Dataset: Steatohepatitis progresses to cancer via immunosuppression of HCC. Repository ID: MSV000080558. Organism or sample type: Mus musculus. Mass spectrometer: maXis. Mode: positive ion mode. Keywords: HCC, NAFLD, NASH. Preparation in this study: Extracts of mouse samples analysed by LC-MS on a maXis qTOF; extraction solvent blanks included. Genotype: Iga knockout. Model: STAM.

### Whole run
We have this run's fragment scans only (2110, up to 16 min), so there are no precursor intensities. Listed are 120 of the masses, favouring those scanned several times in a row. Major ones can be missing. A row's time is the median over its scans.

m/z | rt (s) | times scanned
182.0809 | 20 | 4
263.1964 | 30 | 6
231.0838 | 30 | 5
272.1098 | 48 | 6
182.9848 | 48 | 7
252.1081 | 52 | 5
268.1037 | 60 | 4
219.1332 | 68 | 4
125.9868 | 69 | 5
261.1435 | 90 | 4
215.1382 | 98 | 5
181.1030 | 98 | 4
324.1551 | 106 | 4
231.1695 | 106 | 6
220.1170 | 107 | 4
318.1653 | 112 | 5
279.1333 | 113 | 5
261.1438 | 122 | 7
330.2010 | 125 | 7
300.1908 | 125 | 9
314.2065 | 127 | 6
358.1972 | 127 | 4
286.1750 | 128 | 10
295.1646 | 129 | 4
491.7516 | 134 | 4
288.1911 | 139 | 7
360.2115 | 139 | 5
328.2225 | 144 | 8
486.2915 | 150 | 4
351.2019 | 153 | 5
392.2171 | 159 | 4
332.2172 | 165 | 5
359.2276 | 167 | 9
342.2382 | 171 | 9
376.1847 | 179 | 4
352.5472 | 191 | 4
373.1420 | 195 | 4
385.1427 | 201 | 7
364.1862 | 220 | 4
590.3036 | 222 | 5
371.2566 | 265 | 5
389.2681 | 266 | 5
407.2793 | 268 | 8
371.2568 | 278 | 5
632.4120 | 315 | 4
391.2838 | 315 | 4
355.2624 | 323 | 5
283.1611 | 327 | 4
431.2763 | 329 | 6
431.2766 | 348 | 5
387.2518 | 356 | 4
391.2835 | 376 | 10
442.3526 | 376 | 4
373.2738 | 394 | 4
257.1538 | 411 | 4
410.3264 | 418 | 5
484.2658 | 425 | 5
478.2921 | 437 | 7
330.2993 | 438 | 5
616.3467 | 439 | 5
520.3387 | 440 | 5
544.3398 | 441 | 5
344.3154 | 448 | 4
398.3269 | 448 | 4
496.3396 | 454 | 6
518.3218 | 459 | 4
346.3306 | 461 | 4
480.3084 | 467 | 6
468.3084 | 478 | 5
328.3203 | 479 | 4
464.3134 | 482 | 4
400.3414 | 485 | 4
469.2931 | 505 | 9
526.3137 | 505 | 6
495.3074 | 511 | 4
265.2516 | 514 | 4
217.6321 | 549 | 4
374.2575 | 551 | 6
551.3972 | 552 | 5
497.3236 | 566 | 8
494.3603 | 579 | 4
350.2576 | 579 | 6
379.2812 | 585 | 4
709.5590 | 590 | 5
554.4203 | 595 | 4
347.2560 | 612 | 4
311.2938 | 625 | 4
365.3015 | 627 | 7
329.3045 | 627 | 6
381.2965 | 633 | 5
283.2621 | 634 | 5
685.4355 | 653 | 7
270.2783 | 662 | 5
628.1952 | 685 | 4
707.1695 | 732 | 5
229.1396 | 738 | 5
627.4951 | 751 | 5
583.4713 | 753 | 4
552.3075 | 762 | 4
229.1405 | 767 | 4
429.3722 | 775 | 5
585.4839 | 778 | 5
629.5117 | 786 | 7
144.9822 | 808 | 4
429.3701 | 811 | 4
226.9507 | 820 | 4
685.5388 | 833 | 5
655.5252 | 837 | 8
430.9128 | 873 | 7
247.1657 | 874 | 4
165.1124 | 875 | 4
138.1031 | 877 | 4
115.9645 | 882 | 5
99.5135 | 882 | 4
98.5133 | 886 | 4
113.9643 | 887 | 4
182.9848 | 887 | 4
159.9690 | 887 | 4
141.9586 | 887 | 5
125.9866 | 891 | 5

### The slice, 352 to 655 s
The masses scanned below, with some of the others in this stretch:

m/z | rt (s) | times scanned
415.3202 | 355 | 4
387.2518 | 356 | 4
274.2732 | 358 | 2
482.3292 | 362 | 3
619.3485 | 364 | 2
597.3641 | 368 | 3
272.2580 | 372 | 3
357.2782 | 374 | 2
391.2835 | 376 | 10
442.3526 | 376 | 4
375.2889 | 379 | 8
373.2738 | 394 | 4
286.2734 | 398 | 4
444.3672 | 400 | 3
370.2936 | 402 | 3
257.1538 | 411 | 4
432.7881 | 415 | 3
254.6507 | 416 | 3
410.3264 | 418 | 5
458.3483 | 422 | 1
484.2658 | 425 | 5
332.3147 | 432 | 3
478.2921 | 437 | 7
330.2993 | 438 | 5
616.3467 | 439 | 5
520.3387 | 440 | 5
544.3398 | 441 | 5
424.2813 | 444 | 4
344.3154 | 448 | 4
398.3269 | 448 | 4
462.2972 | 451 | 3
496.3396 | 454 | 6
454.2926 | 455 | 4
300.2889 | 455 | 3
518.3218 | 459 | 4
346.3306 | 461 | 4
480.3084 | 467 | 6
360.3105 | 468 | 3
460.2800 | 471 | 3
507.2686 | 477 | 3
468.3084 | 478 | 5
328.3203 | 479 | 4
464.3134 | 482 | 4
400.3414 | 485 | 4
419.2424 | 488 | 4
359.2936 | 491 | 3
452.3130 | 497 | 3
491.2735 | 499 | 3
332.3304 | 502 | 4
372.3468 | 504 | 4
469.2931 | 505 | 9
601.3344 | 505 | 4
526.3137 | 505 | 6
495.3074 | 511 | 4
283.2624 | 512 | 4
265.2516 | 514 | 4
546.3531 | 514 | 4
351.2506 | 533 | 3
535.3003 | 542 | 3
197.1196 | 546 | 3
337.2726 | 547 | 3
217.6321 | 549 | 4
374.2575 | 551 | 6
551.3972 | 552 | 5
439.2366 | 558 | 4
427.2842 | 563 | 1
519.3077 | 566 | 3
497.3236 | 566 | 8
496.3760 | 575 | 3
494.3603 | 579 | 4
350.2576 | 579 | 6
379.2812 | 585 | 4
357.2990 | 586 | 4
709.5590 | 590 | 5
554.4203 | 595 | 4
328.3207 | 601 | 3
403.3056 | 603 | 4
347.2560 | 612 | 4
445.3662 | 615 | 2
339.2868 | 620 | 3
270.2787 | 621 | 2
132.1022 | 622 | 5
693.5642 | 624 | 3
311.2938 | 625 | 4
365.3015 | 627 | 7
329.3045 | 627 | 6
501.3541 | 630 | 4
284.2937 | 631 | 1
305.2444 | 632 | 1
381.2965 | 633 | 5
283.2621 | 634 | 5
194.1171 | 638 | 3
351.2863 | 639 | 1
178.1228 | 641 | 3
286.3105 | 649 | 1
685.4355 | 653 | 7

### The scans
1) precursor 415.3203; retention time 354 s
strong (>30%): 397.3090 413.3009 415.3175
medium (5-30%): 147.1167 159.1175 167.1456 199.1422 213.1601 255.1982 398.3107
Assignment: The ion is C27H43O3+. A better scan would help confirm this. (p = 0.98).
Peaks: m/z 147.1167 C11H15+ | m/z 159.1175 C12H15+ | m/z 397.3090 C27H41O2+ loss of H2O | m/z 415.3175 C27H43O3+ (precursor)

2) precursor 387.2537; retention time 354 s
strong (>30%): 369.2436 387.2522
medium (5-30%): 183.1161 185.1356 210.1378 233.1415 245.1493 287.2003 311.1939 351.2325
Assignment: Best ion formula, uncertain: C24H35O4+.

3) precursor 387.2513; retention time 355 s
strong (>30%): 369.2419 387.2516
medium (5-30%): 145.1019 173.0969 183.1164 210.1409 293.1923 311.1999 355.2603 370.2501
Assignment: Best ion formula, uncertain: C24H35O4+. (p = 0.81).
Structure candidates for C24H34O4 [M+H]+, most likely first: 12alpha-hydroxy-3-oxochola-4,6-dien-24-oate, CC(CCC(=O)O)C1CCC2C3C=CC4=CC(=O)CCC4(C)C3CC(O)C12C (0.20) | 3,12-Dioxo-5beta-chol-14-en-24-oic Acid, CC(CCC(=O)O)C1CC=C2C3CCC4CC(=O)CCC4(C)C3CC(=O)C21C (0.08) | 3alpha-Hydroxy-12-oxo-5beta-chola-7,9(11)-dien-24-oic Acid, CC(CCC(=O)O)C1CCC2C3=CCC4CC(O)CCC4(C)C3=CC(=O)C21C (0.05) | 3,12-Dioxo-5beta-chol-7-en-24-oic Acid, CC(CCC(=O)O)C1CCC2C3=CCC4CC(=O)CCC4(C)C3CC(=O)C21C (0.03) | other (0.64)
Peaks: m/z 145.1019 C11H13+ | m/z 173.0969 C12H13O+ | m/z 183.1164 C14H15+ | m/z 210.1409 C16H18+• | m/z 311.1999 C21H27O2+ loss of C3H8O2 | m/z 369.2419 C24H33O3+ loss of H2O | m/z 370.2501 C24H34O3+• | m/z 387.2516 C24H35O4+ (precursor)

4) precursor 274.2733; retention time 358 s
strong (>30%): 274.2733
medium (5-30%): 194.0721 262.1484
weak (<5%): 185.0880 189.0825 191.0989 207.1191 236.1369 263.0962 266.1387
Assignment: Best ion formula, uncertain: C16H36NO2+.

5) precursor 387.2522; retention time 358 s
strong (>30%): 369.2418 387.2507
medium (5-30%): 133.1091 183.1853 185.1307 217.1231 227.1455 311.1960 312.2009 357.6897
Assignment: Best ion formula, uncertain: C24H35O4+. Much of the strong signal is not assigned to this ion.

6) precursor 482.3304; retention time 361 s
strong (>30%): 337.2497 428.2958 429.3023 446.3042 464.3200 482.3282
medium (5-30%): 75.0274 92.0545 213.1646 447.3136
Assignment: Tentatively CSCCNC(=O)CCC(C)C1CCC2C3C(O)CC4CC(O)CCC4(C)C3CC(O)C12C or a related isomer (C27H47NO4S, [M+H]+). (p = 0.52). Class: Steroids and steroid derivatives.
Structure candidates for C27H47NO4S [M+H]+, most likely first: CSCCNC(=O)CCC(C)C1CCC2C3C(O)CC4CC(O)CCC4(C)C3CC(O)C12C (0.41) | CSCCNC(=O)CCC(C)C1CCC2C3C(O)C(O)C4CC(O)CCC4(C)C3CCC12C (0.12) | other (0.47)
Peaks: m/z 213.1646 C16H21+ | m/z 428.2958 C27H42NOS+ loss of 3 H2O | m/z 429.3023 C24H45O4S+ loss of C3H3N | m/z 447.3136 C27H45NO2S+• | m/z 464.3200 C27H46NO3S+ loss of H2O | m/z 482.3282 C27H48NO4S+ (precursor)

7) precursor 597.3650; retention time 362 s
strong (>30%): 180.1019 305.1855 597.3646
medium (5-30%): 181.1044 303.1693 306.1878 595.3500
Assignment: [M+H]+ of C33H48N4O6, probably Stercobilinogen, CCC1C(=O)NC(Cc2[nH]c(Cc3[nH]c(CC4NC(=O)C(C)C4CC)c(C)c3CCC(=O)O)c(CCC(=O)O)c2C)C1C. (p = 0.72).
Structure candidates for C33H48N4O6 [M+H]+, most likely first: Stercobilinogen, CCC1C(=O)NC(Cc2[nH]c(Cc3[nH]c(CC4NC(=O)C(C)C4CC)c(C)c3CCC(=O)O)c(CCC(=O)O)c2C)C1C (0.72) | other (0.28)
Peaks: m/z 180.1019 C10H14NO2+ | m/z 303.1693 C17H23N2O3+ | m/z 305.1855 C17H25N2O3+ | m/z 597.3646 C33H49N4O6+ (precursor)

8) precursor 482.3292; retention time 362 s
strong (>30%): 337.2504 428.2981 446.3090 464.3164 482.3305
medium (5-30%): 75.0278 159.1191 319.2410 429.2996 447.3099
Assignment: Tentatively CSCCNC(=O)CCC(C)C1CCC2C3C(O)CC4CC(O)CCC4(C)C3CC(O)C12C or a related isomer (C27H47NO4S, [M+H]+). (p = 0.52).
Structure candidates for C27H47NO4S [M+H]+, most likely first: CSCCNC(=O)CCC(C)C1CCC2C3C(O)CC4CC(O)CCC4(C)C3CC(O)C12C (0.41) | CSCCNC(=O)CCC(C)C1CCC2C3C(O)C(O)C4CC(O)CCC4(C)C3CCC12C (0.12) | other (0.47)
Peaks: m/z 159.1191 C9H19S+ | m/z 319.2410 C24H31+ | m/z 337.2504 C24H33O+ | m/z 428.2981 C27H42NOS+ loss of 3 H2O | m/z 446.3090 C27H44NO2S+ loss of 2 H2O | m/z 464.3164 C27H46NO3S+ loss of H2O | m/z 482.3305 C27H48NO4S+ (precursor)

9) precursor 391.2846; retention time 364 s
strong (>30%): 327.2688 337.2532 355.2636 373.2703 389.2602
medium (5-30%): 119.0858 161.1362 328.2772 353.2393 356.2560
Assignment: The ion is C24H39O4+.

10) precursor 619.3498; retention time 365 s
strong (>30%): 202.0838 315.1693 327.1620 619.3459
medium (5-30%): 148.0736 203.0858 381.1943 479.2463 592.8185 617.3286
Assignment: Elutes with scan 7, and the two masses fit one molecule, C33H48N4O6, as [M+H]+ there and [M+Na]+ here. [M+Na]+ of C33H48N4O6; best candidate, uncertain: Stercobilinogen, CCC1C(=O)NC(Cc2[nH]c(Cc3[nH]c(CC4NC(=O)C(C)C4CC)c(C)c3CCC(=O)O)c(CCC(=O)O)c2C)C1C. A better scan would help confirm this. (p = 0.60).
Structure candidates for C33H48N4O6 [M+Na]+, most likely first: Stercobilinogen, CCC1C(=O)NC(Cc2[nH]c(Cc3[nH]c(CC4NC(=O)C(C)C4CC)c(C)c3CCC(=O)O)c(CCC(=O)O)c2C)C1C (0.60) | other (0.40)
Peaks: m/z 148.0736 C7H11NNaO+ | m/z 202.0838 C10H13NNaO2+ | m/z 381.1943 C24H26N2NaO+ | m/z 619.3459 C33H48N4NaO6+ (precursor)

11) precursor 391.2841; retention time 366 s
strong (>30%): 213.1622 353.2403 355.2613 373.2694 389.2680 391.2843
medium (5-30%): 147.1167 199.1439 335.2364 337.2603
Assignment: The ion is C24H39O4+.

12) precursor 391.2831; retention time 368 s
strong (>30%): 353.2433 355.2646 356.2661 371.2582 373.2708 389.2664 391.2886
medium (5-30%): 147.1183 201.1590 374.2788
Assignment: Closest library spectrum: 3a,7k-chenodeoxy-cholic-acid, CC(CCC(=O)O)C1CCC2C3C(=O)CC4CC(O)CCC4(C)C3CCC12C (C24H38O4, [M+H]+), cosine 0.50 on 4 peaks; too weak to name it. Candidate ion formulas, none certain: C24H39O4+, score 0.93. Under C24H39O4+: fragments: 373.2708 C24H37O3+, 355.2646 C24H35O2+.

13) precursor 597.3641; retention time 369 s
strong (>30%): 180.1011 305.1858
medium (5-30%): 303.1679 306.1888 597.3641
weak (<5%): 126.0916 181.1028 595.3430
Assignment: [M+H]+ of C33H48N4O6, probably Stercobilinogen, CCC1C(=O)NC(Cc2[nH]c(Cc3[nH]c(CC4NC(=O)C(C)C4CC)c(C)c3CCC(=O)O)c(CCC(=O)O)c2C)C1C. (p = 0.70).
Structure candidates for C33H48N4O6 [M+H]+, most likely first: Stercobilinogen, CCC1C(=O)NC(Cc2[nH]c(Cc3[nH]c(CC4NC(=O)C(C)C4CC)c(C)c3CCC(=O)O)c(CCC(=O)O)c2C)C1C (0.70) | other (0.30)
Peaks: m/z 180.1011 C10H14NO2+ | m/z 305.1858 C17H25N2O3+ | m/z 597.3641 C33H49N4O6+ (precursor)

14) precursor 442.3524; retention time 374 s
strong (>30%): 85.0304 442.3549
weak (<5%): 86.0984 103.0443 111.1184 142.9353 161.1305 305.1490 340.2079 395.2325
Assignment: Best ion formula, uncertain: C25H48NO5+.

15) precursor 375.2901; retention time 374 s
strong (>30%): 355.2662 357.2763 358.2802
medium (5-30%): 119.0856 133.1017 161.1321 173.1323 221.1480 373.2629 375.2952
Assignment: The ion is C24H39O3+.

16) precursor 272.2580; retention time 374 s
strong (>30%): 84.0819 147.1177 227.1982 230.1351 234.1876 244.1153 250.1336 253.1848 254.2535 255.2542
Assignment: Best ion formula, uncertain: C16H34NO2+. Much of the strong signal is not assigned to this ion.

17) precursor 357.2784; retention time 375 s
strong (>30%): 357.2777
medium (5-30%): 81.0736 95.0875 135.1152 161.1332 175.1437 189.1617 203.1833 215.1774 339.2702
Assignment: Best ion formula, uncertain: C24H37O2+.

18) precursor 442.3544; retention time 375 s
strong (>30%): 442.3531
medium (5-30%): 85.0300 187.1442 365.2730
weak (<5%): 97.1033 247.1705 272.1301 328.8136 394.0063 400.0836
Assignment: Best ion formula, uncertain: C25H48NO5+. A better scan would help confirm this.

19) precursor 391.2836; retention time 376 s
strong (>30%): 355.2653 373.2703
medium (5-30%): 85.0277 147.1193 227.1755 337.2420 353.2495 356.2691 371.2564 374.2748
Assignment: The ion is C24H39O4+. A better scan would help confirm this.

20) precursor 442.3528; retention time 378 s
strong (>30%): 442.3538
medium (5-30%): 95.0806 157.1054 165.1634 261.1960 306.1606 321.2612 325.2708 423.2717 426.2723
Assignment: Best ion formula, uncertain: C25H48NO5+. A better scan would help confirm this.

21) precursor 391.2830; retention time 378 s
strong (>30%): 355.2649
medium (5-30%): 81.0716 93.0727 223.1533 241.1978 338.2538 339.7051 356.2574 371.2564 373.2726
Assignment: The ion is C24H39O4+. Much of the strong signal is not assigned to this ion.

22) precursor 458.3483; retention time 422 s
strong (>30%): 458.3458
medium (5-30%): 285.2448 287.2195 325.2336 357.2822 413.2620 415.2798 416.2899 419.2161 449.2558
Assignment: Best ion formula, uncertain: C25H48NO6+. A better scan would help confirm this.

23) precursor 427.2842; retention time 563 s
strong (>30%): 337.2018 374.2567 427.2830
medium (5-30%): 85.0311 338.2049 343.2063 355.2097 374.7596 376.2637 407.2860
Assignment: Unassigned.

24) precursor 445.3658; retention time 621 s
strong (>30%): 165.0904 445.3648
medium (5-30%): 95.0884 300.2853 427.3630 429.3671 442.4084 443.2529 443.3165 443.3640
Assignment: Best ion formula, uncertain: C29H49O3+. Much of the strong signal is not assigned to this ion.

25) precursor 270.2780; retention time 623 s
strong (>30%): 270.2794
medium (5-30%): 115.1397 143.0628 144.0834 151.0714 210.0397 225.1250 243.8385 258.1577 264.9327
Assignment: Best ion formula, uncertain: C17H36NO+. A better scan would help confirm this.

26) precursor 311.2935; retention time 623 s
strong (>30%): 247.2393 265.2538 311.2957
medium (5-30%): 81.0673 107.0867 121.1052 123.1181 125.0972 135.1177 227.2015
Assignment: The ion is C20H39O2+. A better scan would help confirm this.

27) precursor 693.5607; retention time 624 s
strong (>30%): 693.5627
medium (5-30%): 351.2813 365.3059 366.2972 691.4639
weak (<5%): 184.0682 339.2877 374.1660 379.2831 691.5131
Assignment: Not annotated.

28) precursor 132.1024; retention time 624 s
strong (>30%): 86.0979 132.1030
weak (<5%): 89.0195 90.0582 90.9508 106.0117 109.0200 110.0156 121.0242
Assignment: Best ion formula, uncertain: C6H14NO2+. A better scan would help confirm this.

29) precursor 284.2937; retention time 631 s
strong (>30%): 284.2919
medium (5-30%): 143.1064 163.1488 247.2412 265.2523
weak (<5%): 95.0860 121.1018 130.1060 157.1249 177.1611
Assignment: No annotation.

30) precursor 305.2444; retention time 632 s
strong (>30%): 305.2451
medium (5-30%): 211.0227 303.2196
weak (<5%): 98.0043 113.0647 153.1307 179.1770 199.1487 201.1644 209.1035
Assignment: The ion is C18H34NaO2+. Another ion of the same compound would help confirm this.

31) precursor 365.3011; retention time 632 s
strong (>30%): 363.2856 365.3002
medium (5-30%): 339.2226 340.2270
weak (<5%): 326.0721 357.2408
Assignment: Best ion formula, uncertain: C21H42NaO3+. A better scan would help confirm this.

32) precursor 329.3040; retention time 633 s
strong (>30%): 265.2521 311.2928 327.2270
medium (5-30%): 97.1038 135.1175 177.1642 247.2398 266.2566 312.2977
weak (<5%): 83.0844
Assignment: The ion is C20H41O3+. A better scan would help confirm this. (p = 0.97).
Structure candidates for C20H40O3 [M+H]+, most likely first: Glycol stearate, CCCCCCCCCCCCCCCCCC(=O)OCCO (0.30) | omega-hydroxy-3,7,11,15-tetramethyl-hexadecanoate, CC(CO)CCCC(C)CCCC(C)CCCC(C)CC(=O)O (0.15) | 3-hydroxyeicosanoate, CCCCCCCCCCCCCCCCCC(O)CC(=O)O (0.06) | other (0.49)
Peaks: m/z 83.0844 C6H11+ | m/z 135.1175 C10H15+ | m/z 177.1642 C13H21+ | m/z 265.2521 C18H33O+ | m/z 311.2928 C20H39O2+ loss of H2O

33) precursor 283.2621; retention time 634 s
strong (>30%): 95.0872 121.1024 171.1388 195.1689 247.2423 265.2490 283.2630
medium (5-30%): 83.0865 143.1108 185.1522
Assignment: Losses from the precursor: 2 H2O to 247.2423. Small ions: 171.1388 C10H19O2+.

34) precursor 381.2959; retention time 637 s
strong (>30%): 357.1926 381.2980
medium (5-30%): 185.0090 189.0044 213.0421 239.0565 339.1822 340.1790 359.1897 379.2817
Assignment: Best ion formula, uncertain: C21H42NaO4+. A better scan would help confirm this.

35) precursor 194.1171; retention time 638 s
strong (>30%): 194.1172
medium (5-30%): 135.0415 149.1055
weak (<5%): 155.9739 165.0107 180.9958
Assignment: Best ion formula, uncertain: C11H16NO2+.

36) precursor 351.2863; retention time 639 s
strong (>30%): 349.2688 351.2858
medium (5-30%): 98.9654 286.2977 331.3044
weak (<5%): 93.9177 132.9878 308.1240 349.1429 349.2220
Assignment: Best ion formula, uncertain: C20H40NaO3+. A better scan would help confirm this.

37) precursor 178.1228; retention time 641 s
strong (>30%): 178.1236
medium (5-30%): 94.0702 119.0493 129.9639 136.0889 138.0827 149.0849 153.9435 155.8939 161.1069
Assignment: Best ion formula, uncertain: C11H16NO+.

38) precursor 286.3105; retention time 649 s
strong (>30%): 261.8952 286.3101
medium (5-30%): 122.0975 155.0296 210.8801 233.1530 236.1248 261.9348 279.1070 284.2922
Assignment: Best ion formula, uncertain: C18H40NO+. A better scan would help confirm this.

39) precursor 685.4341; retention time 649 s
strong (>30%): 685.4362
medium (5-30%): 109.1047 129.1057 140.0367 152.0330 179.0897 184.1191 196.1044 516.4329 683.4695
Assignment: Best ion formula, uncertain: C42H63NaO4P+. Another ion of the same compound would help confirm this.

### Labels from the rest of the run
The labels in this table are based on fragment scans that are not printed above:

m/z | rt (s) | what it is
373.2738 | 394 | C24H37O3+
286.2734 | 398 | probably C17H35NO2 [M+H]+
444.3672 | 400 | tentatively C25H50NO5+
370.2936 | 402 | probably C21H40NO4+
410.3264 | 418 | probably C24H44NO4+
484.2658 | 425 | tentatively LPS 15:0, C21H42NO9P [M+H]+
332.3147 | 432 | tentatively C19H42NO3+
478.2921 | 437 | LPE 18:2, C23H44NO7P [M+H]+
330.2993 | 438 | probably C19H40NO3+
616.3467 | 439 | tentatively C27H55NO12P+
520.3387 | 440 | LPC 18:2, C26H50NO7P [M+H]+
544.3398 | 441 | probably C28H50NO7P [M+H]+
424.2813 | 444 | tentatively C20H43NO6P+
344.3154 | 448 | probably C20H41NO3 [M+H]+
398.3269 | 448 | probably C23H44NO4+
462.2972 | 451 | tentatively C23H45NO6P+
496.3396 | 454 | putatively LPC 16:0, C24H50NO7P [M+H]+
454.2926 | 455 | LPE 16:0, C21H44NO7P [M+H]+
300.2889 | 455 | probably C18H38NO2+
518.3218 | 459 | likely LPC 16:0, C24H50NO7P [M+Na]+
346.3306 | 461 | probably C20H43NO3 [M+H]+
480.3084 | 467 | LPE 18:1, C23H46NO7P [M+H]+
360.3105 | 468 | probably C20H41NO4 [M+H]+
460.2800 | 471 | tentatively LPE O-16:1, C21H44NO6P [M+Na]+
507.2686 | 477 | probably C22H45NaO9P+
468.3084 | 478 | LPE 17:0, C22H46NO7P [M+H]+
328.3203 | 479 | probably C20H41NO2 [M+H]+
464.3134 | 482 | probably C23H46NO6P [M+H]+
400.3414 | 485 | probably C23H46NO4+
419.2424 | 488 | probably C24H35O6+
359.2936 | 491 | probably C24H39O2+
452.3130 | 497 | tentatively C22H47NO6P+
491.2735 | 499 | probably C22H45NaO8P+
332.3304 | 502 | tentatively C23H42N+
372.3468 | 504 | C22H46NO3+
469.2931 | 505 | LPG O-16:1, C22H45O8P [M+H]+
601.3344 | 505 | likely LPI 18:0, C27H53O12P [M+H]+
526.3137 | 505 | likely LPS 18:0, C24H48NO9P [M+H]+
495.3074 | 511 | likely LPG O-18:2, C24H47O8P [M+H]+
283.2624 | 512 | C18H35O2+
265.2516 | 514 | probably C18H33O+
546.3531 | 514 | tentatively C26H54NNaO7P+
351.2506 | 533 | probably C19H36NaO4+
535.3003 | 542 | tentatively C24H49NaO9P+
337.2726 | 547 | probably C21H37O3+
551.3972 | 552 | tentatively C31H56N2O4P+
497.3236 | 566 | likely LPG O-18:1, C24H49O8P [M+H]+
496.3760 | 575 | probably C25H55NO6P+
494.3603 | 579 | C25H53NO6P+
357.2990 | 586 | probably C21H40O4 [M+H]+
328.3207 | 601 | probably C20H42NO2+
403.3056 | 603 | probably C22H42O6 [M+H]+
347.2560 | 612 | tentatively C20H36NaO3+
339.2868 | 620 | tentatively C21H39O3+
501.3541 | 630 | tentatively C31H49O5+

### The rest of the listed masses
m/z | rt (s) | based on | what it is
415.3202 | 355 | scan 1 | probably C27H43O3+
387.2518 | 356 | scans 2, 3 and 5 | tentatively C24H35O4+
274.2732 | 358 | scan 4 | tentatively C16H36NO2+
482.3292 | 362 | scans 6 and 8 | tentatively CSCCNC(=O)CCC(C)C1CCC2C3C(O)CC4CC(O)CCC4(C)C3CC(O)C12C or an isomer, C27H47NO4S [M+H]+
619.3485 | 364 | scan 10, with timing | probably [M+Na]+ of the molecule that gives 597.3641 (likely Stercobilinogen)
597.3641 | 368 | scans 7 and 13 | likely Stercobilinogen, C33H48N4O6 [M+H]+
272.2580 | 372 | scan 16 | tentatively C16H34NO2+ (the spectrum may be mixed)
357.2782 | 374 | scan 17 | tentatively C24H37O2+
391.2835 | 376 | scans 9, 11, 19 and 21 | probably C24H39O4+
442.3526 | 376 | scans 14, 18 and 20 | tentatively C25H48NO5+
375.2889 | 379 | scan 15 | probably C24H39O3+
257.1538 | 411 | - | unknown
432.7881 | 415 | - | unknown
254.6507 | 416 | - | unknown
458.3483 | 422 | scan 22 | tentatively C25H48NO6+
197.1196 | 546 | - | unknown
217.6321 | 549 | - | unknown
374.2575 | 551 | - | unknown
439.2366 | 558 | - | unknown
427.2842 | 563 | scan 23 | unknown
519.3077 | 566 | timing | probably [M+Na]+ of the molecule that gives 497.3236 (likely LPG O-18:1)
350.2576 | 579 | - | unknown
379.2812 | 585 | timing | probably [M+Na]+ of the molecule that gives 357.2990 (C21H40O4)
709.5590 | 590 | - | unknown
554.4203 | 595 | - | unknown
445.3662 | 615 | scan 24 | tentatively C29H49O3+ (the spectrum may be mixed)
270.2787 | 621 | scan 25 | tentatively C17H36NO+
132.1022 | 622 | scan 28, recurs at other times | tentatively C6H14NO2+ (perhaps background, or a peak's tail)
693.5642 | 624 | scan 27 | unknown
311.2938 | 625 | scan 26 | probably C20H39O2+
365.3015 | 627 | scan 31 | tentatively C21H42NaO3+
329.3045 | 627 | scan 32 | probably C20H41O3+
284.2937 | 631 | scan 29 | unknown
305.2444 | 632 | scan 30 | probably C18H34NaO2+
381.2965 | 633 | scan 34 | tentatively C21H42NaO4+
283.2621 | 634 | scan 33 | unknown
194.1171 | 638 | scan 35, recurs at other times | tentatively C11H16NO2+ (perhaps background, or a peak's tail)
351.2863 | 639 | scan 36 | tentatively C20H40NaO3+
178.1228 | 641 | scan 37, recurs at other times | tentatively C11H16NO+ (perhaps background, or a peak's tail)
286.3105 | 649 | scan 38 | tentatively C18H40NO+
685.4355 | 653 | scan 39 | tentatively C42H63NaO4P+

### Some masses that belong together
- At 368 s, 2 masses probably come from one molecule, likely Stercobilinogen (C33H48N4O6): 597.3641 [M+H]+ and 619.3485 [M+Na]+.
- At 566 s, 2 masses probably come from one molecule, likely LPG O-18:1 (C24H49O8P): 497.3236 [M+H]+ and 519.3077 [M+Na]+.
- At 586 s, 2 masses probably come from one molecule, C21H40O4: 357.2990 [M+H]+ and 379.2812 [M+Na]+.